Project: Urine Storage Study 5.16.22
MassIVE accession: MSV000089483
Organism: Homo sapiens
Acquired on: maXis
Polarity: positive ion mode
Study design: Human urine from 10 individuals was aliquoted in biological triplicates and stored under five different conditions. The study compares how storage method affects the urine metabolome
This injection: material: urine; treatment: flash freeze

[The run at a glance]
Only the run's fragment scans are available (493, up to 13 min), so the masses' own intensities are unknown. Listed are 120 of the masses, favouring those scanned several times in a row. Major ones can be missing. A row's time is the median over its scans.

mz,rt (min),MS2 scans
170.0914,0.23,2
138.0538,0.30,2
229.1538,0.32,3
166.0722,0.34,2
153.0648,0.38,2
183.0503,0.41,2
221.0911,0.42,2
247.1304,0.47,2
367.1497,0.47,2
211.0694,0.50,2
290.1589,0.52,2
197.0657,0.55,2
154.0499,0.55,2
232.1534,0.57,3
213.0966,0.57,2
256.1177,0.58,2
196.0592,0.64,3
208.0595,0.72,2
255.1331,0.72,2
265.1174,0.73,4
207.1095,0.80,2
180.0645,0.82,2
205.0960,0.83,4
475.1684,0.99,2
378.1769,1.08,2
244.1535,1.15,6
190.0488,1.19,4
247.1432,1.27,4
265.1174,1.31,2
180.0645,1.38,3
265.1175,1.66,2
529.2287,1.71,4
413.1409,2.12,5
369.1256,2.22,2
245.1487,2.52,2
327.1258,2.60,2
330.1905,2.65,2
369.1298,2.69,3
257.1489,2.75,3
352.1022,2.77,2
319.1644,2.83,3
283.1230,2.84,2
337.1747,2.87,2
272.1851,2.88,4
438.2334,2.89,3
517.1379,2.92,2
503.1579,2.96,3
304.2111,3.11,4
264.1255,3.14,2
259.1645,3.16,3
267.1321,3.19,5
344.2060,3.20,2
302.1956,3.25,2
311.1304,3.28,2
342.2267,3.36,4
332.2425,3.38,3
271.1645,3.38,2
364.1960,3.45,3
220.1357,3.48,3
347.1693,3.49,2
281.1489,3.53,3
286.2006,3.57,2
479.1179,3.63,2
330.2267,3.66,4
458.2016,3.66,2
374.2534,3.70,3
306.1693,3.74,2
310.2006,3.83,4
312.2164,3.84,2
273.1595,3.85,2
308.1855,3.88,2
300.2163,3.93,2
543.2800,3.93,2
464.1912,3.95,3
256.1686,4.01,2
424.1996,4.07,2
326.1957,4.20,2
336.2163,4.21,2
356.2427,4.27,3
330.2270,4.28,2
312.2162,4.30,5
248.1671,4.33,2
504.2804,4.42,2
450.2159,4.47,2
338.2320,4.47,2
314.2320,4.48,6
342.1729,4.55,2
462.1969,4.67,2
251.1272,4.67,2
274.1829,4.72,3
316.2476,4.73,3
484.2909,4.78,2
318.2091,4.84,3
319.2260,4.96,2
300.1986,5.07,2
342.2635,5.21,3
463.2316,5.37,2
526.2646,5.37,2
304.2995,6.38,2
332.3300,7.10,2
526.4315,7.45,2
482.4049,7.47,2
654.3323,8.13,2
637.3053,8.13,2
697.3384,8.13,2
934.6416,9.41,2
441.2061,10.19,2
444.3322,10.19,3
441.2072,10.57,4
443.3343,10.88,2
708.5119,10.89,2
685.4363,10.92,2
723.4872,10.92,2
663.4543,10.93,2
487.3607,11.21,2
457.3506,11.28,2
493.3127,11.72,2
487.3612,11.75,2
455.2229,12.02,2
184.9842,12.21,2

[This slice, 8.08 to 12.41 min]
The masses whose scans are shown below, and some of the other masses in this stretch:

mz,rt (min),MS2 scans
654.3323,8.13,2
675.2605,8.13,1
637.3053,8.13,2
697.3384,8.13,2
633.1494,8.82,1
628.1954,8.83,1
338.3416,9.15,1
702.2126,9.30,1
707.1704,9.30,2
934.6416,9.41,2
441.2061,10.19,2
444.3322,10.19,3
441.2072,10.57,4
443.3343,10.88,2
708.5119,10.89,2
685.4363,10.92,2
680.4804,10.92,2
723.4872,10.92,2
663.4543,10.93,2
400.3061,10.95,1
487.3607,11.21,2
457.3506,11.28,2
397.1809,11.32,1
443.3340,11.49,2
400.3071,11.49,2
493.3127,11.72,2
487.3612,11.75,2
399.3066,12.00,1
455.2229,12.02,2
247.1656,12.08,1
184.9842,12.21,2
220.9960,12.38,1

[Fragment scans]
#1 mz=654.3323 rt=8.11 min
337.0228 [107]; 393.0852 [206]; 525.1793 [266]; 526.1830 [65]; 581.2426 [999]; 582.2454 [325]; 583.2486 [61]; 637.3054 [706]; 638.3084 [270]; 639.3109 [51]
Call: Ranked ion formulas (unconfirmed): C39H45FN3O5+ 0.09; C30H56NO10S2+ 0.09.

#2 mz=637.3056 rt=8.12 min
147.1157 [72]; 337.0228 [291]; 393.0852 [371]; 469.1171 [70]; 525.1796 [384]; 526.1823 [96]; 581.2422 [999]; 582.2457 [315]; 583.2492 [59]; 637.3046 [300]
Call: Precursor loses C4H8 to 581.2422. By mass alone: 147.1157 C11H15+.

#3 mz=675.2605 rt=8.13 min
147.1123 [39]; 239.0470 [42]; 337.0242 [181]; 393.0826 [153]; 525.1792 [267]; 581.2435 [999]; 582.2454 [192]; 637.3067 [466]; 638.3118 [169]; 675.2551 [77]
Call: Best ion formula, uncertain: C33H50KO8P2+.

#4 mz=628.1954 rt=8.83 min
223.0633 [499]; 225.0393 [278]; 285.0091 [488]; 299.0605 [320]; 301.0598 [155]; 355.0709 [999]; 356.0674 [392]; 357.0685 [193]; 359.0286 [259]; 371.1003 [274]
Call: Reads as siloxane background ion. Confidence 0.95.

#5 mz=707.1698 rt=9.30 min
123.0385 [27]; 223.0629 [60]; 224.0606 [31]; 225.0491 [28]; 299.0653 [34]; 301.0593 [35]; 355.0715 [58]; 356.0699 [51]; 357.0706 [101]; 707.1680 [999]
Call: Reads as siloxane background ion. This scan alone may not settle the call. Confidence 0.93.

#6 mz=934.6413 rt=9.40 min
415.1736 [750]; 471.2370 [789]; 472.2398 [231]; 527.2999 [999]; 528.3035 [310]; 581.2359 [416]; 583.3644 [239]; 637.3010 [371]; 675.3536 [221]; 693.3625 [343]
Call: Best ion formula, uncertain: C56H88NO10+. This scan alone may not settle the call. Confidence 0.77.
Peak assignments: m/z 471.2370 C30H33NO4+•; m/z 527.2999 C34H41NO4+•; m/z 581.2359 C32H37O10+; m/z 583.3644 C31H53NO9+•

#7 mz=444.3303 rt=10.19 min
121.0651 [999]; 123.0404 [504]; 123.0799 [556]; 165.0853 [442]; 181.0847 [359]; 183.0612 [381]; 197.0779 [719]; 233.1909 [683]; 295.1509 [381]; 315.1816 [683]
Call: Best ion formula, uncertain: C24H46NO6+.

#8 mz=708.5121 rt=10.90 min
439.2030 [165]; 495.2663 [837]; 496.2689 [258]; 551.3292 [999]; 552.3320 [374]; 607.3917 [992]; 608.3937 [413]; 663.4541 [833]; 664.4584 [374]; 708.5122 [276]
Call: Ranked ion formulas (unconfirmed): C51H66NO+ 0.20.

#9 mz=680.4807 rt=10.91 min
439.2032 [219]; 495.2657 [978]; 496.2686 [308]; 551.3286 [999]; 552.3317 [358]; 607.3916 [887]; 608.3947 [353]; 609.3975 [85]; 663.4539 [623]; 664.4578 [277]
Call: Best ion formula, uncertain: C42H67NO4P+.

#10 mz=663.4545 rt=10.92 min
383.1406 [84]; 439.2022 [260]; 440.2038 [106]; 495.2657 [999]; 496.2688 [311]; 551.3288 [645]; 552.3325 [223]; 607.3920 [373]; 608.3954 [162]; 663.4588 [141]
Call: Best ion formula, uncertain: C42H64O4P+. Another ion of the same compound would help confirm this.

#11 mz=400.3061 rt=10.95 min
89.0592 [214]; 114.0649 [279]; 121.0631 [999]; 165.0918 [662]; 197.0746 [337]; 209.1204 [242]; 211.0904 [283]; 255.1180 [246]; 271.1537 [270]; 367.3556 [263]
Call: Composition C22H42NO5+; not identified further. This scan alone may not settle the call.

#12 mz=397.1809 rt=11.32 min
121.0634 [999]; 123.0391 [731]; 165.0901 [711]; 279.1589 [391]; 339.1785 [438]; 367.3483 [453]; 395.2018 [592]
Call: [M+H]+ of C21H26F2O5; best candidate, uncertain: CC12C=CC(=O)C=C1C(F)CC1C3CCC(O)(C(=O)CO)C3(C)CC(O)C12F.

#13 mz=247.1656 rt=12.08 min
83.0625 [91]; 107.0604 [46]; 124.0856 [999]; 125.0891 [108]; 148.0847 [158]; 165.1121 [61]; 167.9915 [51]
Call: Best ion formula, uncertain: C12H19N6+. Confidence 0.74.
Peak assignments: m/z 107.0604 C6H7N2+; m/z 124.0856 C6H10N3+; m/z 148.0847 C8H10N3+ (C4H9N3 lost); m/z 165.1121 C8H13N4+ (C4H6N2 lost)

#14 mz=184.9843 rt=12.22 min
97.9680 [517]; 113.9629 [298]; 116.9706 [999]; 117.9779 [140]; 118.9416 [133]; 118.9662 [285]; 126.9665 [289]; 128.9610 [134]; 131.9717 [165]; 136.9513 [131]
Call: Reads as inorganic or metal-containing ion. Confidence 0.80.

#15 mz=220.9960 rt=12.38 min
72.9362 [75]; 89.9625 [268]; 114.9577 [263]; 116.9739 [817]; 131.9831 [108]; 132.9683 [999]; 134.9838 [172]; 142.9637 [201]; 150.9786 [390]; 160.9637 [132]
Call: Reads as inorganic or metal-containing ion. Confidence 0.80.

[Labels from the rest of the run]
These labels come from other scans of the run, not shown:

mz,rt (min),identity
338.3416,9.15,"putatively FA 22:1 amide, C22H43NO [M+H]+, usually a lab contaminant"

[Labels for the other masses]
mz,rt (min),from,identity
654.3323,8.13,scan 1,no label
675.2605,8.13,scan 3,tentatively C33H50KO8P2+
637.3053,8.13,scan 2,no label
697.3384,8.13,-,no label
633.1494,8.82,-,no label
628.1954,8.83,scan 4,probably a siloxane background ion
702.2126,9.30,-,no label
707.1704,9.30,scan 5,probably a siloxane background ion
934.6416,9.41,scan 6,tentatively C56H88NO10+
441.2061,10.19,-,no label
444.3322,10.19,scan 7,tentatively C24H46NO6+
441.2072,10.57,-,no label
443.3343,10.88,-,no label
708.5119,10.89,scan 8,no label
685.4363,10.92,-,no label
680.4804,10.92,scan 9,tentatively C42H67NO4P+
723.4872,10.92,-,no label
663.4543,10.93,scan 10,tentatively C42H64O4P+
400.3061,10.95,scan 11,probably C22H42NO5+
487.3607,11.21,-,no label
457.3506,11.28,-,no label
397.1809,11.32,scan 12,"tentatively CC12C=CC(=O)C=C1C(F)CC1C3CCC(O)(C(=O)CO)C3(C)CC(O)C12F, C21H26F2O5 [M+H]+"
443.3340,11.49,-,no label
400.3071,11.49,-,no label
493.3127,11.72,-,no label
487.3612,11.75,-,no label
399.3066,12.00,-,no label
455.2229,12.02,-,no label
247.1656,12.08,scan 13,tentatively C12H19N6+
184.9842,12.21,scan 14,probably an inorganic or metal-containing ion
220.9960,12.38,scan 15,probably an inorganic or metal-containing ion